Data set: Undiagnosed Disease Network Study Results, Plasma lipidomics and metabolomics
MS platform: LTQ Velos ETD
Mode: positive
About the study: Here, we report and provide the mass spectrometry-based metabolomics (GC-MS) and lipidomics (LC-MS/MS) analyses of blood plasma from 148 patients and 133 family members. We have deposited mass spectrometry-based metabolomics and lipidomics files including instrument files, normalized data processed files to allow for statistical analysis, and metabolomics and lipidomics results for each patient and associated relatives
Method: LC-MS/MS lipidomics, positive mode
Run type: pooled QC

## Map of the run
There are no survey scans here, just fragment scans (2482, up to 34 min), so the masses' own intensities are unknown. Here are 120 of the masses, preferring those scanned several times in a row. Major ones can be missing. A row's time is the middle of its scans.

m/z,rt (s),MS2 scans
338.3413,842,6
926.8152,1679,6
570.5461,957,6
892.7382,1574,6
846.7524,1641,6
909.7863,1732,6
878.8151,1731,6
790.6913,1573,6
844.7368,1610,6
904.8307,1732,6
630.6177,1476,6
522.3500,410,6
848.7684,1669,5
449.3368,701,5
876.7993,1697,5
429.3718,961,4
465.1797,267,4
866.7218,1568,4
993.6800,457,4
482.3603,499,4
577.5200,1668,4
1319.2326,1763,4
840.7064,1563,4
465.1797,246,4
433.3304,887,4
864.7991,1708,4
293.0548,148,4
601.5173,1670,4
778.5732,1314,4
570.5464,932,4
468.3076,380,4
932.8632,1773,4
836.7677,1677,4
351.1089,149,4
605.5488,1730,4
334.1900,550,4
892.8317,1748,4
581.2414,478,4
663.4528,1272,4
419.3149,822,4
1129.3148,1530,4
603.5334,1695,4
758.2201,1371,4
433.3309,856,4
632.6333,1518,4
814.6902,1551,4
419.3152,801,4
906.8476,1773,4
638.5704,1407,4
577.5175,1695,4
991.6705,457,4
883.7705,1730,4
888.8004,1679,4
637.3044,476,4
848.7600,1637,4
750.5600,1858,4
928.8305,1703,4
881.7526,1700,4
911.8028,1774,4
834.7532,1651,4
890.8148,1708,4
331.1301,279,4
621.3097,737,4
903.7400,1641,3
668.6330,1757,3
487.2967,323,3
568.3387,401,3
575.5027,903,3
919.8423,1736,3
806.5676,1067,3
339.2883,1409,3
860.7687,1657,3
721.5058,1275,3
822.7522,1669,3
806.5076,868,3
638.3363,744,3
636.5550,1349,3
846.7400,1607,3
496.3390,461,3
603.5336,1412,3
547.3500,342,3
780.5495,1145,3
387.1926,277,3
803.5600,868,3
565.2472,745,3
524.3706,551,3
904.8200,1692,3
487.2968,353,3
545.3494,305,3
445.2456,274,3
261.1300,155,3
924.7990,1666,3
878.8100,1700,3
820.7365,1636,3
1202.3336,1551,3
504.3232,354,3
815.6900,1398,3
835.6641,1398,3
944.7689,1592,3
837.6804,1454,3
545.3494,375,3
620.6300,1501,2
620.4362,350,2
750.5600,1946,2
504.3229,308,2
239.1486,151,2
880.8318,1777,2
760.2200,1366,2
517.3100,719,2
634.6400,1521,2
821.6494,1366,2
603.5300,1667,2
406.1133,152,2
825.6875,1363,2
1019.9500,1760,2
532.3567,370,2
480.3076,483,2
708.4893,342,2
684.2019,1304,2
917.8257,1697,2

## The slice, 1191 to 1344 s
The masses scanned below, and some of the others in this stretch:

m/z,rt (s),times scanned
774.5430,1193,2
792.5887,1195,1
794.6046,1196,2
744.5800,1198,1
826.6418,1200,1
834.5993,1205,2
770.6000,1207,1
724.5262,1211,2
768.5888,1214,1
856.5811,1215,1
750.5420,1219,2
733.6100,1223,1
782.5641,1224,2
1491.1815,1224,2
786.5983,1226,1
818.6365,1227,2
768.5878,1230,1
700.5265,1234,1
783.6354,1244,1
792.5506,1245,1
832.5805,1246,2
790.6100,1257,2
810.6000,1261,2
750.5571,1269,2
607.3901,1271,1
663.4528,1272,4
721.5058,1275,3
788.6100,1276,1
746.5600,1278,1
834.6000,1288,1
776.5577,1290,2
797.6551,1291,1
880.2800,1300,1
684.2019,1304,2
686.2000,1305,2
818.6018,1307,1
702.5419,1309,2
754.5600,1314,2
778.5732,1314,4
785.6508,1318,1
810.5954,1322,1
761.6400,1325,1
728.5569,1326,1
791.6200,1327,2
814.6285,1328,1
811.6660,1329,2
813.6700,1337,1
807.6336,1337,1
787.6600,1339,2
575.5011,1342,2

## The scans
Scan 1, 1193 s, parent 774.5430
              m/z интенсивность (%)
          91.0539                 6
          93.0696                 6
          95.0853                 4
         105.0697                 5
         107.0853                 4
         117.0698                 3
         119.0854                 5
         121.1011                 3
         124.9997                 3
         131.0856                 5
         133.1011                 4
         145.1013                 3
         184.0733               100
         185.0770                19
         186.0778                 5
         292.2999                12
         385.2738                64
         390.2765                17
Ion formula C45H77NO7P+; adduct and structure open. Estimated probability 0.99.
Peaks: 390.2765 = C20H41NO4P+; 385.2738 = C25H37O3+; 292.2999 = C20H38N+; 184.0733 = C5H15NO4P+; 133.1011 = C10H13+; 131.0856 = C10H11+; 119.0854 = C9H11+; 105.0697 = C8H9+; 95.0853 = C7H11+; 93.0696 = C7H9+; 91.0539 = C7H7+

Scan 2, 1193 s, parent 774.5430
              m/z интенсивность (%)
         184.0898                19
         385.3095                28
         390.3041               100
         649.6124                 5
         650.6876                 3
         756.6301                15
Ion formula probably C45H77NO7P+. This scan alone may not settle the call. Estimated probability 0.82.
Peaks: 385.3095 = C26H41O2+

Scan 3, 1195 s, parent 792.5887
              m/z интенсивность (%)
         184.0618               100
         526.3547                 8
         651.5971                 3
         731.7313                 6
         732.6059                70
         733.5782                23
Ion formula probably C46H83NO7P+.

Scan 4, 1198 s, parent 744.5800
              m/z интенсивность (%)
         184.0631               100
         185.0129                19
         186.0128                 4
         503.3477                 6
Ion formula probably C42H81NO7P+. What was isolated is the M+2 isotope of that ion.

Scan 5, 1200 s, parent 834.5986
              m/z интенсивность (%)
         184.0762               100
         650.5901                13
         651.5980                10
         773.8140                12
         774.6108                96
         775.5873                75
C48H85NO8P+; most likely C48H84NO8P as [M+H]+. No structure assigned. Estimated probability 0.81.
Peaks: 775.5873 = C46H82NO6P+•; 184.0762 = C12H10NO+

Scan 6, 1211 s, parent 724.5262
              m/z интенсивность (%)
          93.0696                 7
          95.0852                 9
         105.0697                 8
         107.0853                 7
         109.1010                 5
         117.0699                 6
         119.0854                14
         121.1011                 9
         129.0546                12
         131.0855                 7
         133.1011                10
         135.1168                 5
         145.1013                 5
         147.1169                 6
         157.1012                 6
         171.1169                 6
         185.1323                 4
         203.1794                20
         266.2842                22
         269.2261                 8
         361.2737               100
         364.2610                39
Ion formula C41H75NO7P+; adduct and structure open. Estimated probability 1.00.
Peaks: 364.2610 = C18H39NO4P+; 361.2737 = C23H37O3+; 269.2261 = C20H29+; 266.2842 = C18H36N+; 203.1794 = C15H23+; 185.1323 = C14H17+; 171.1169 = C13H15+; 157.1012 = C12H13+; 147.1169 = C11H15+; 145.1013 = C11H13+; 135.1168 = C10H15+; 133.1011 = C10H13+; 131.0855 = C10H11+; 129.0546 = C6H9O3+; 121.1011 = C9H13+; 119.0854 = C9H11+; 117.0699 = C9H9+; 109.1010 = C8H13+; 107.0853 = C8H11+; 105.0697 = C8H9+; 95.0852 = C7H11+; 93.0696 = C7H9+

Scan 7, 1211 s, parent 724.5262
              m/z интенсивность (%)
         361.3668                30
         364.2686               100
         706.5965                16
Ion formula probably C41H75NO7P+.

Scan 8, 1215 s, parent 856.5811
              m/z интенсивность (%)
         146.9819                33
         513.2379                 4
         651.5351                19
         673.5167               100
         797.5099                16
A weak lead: PC 40:6, C48H84NO8P, [M+Na]+. Estimated probability 0.61.
Peaks: 797.5099 = C45H75NaO8P+ (C3H9N lost); 651.5351 = C43H71O4+; 513.2379 = C27H39NaO6P+; 146.9819 = C2H5NaO4P+

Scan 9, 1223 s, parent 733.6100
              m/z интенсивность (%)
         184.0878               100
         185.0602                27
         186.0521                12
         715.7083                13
Ranked ion formulas (unconfirmed): C42H86O7P+, score 0.35.

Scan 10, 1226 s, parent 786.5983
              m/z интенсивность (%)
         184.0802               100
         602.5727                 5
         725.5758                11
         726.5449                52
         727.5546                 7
Ion formula probably C44H85NO8P+.

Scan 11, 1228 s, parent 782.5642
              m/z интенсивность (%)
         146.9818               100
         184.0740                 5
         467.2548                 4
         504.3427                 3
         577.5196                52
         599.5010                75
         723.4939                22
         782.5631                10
[M+Na]+ of PC 34:1, C42H82NO8P. Estimated probability 0.96.
Peaks: 782.5631 = C42H82NNaO8P+ (precursor); 723.4939 = C39H73NaO8P+ (C3H9N lost); 577.5196 = C37H69O4+; 146.9818 = C2H5NaO4P+

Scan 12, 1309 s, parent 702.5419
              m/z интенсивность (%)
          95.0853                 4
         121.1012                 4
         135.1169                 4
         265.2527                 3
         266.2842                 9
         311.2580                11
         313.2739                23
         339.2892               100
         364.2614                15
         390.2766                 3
C39H77NO7P+; most likely C39H76NO7P as [M+H]+. No structure assigned. Estimated probability 0.99. Likely class: Glycerophospholipids.
Peaks: 364.2614 = C18H39NO4P+; 339.2892 = C21H39O3+; 313.2739 = C19H37O3+; 311.2580 = C19H35O3+; 266.2842 = C18H36N+; 95.0853 = C7H11+

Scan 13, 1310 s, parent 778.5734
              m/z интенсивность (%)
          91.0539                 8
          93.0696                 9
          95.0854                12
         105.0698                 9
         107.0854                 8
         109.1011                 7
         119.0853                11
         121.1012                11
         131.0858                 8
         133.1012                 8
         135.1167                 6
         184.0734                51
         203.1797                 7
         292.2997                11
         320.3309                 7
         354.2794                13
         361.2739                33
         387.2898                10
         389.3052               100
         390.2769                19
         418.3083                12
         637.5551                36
Ion formula C45H81NO7P+; adduct and structure open. Estimated probability 1.00.
Peaks: 637.5551 = C43H73O3+ (C2H8NO4P lost); 418.3083 = C22H45NO4P+; 390.2769 = C20H41NO4P+; 389.3052 = C25H41O3+; 387.2898 = C25H39O3+; 361.2739 = C23H37O3+; 354.2794 = C24H36NO+; 320.3309 = C22H42N+; 292.2997 = C20H38N+; 203.1797 = C15H23+; 184.0734 = C5H15NO4P+; 135.1167 = C10H15+; 133.1012 = C10H13+; 131.0858 = C10H11+; 121.1012 = C9H13+; 119.0853 = C9H11+; 109.1011 = C8H13+; 107.0854 = C8H11+; 105.0698 = C8H9+; 95.0854 = C7H11+; 93.0696 = C7H9+; 91.0539 = C7H7+

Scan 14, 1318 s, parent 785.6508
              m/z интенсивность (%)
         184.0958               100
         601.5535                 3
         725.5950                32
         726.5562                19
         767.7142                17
Probably SM 40:2;O2, C45H89N2O6P, as [M+H]+. Estimated probability 0.82.
Peaks: 725.5950 = C42H82N2O5P+ (C3H8O lost); 184.0958 = C9H14NO3+

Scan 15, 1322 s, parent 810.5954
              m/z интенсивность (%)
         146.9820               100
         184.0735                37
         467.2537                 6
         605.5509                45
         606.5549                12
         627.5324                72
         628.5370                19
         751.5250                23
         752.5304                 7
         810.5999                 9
Ion formula C44H86NNaO8P+; adduct and structure open. This scan alone may not settle the call. Estimated probability 0.92.
Peaks: 810.5999 = C44H86NNaO8P+ (precursor); 751.5250 = C41H77NaO8P+ (C3H9N lost); 605.5509 = C39H73O4+; 467.2537 = C23H41NaO6P+; 146.9820 = C2H5NaO4P+

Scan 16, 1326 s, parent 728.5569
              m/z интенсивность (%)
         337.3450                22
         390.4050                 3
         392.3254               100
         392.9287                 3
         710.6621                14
Ion formula C41H79NO7P+; adduct and structure open. This scan alone may not settle the call.

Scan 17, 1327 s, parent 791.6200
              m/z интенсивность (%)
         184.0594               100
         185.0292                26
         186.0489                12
Ion formula probably C47H84NO8+.

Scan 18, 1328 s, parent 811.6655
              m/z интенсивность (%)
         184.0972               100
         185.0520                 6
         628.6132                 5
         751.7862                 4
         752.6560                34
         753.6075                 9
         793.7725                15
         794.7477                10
Probably SM 42:3;O2, C47H91N2O6P, as [M+H]+. This scan alone may not settle the call. Estimated probability 0.87.
Peaks: 184.0972 = C9H14NO3+

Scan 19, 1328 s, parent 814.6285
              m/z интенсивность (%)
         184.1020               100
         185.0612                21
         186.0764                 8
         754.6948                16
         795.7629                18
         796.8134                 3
Ion formula C46H89NO8P+; adduct and structure open. This scan alone may not settle the call.

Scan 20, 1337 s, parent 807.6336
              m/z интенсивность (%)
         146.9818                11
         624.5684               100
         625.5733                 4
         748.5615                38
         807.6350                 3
A weak lead: SM 40:2;O2, C45H89N2O6P, [M+Na]+. Estimated probability 0.51.
Peaks: 807.6350 = C45H89N2NaO6P+ (precursor); 748.5615 = C42H80NNaO6P+ (C3H9N lost); 624.5684 = C40H75NNaO2+ (C5H14NO4P lost); 146.9818 = C2H5NaO4P+

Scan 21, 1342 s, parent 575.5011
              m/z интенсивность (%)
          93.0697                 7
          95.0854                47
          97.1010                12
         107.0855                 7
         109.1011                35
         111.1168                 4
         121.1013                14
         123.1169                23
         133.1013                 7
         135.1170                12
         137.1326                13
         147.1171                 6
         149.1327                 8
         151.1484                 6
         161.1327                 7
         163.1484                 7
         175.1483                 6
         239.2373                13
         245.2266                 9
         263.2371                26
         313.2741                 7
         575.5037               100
C37H67O4+; most likely C37H68O5 as [M+H-H2O]+. No structure assigned. Estimated probability 0.95.
Peaks: 575.5037 = C37H67O4+ (precursor); 313.2741 = C19H37O3+; 263.2371 = C18H31O+; 245.2266 = C18H29+; 239.2373 = C16H31O+; 175.1483 = C13H19+; 163.1484 = C12H19+; 161.1327 = C12H17+; 151.1484 = C11H19+; 149.1327 = C11H17+; 147.1171 = C11H15+; 137.1326 = C10H17+; 135.1170 = C10H15+; 133.1013 = C10H13+; 123.1169 = C9H15+; 121.1013 = C9H13+; 111.1168 = C8H15+; 109.1011 = C8H13+; 107.0855 = C8H11+; 97.1010 = C7H13+; 95.0854 = C7H11+; 93.0697 = C7H9+

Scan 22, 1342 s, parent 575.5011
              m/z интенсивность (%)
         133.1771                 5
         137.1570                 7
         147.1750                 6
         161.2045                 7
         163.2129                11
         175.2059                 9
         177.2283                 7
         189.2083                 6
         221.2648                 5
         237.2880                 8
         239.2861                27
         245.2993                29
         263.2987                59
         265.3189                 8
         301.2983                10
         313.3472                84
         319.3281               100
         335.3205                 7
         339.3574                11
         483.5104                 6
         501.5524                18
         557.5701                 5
Ion formula probably C37H67O4+. This scan alone may not settle the call.

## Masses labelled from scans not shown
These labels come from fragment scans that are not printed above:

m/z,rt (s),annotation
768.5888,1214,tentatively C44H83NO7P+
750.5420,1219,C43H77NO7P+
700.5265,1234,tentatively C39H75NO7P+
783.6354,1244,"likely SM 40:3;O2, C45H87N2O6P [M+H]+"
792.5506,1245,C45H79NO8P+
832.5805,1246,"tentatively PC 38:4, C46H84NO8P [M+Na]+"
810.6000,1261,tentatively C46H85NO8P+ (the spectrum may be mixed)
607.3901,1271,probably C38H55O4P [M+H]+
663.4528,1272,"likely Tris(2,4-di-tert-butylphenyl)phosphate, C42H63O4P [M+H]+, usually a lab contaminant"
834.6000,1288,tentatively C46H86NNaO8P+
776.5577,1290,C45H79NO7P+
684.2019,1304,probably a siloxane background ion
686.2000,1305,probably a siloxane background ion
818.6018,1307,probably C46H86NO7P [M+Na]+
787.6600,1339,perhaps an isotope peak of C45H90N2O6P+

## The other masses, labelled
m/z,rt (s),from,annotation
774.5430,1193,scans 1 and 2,C45H77NO7P+
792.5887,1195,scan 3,tentatively C46H83NO7P+
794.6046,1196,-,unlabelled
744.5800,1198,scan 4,perhaps an isotope peak of C42H81NO7P+
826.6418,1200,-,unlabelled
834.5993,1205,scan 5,probably C48H84NO8P [M+H]+
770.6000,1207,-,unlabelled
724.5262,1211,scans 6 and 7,C41H75NO7P+
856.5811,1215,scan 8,"tentatively PC 40:6, C48H84NO8P [M+Na]+"
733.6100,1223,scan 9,unlabelled
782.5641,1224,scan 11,"PC 34:1, C42H82NO8P [M+Na]+"
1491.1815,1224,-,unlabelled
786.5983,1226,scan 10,tentatively C44H85NO8P+
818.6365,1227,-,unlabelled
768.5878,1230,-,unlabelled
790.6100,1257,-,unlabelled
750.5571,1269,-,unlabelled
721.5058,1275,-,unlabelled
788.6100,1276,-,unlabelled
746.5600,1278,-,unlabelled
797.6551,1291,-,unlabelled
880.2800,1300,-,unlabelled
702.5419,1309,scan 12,probably C39H76NO7P [M+H]+
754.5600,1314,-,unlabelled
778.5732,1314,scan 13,C45H81NO7P+
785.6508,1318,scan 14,"likely SM 40:2;O2, C45H89N2O6P [M+H]+"
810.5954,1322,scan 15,probably C44H86NNaO8P+
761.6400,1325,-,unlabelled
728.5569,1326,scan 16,probably C41H79NO7P+
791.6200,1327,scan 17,perhaps an isotope peak of C47H84NO8+
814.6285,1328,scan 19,probably C46H89NO8P+
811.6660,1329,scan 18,"likely SM 42:3;O2, C47H91N2O6P [M+H]+"
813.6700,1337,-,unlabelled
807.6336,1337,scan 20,"tentatively SM 40:2;O2, C45H89N2O6P [M+Na]+"
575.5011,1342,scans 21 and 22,probably C37H68O5 [M+H-H2O]+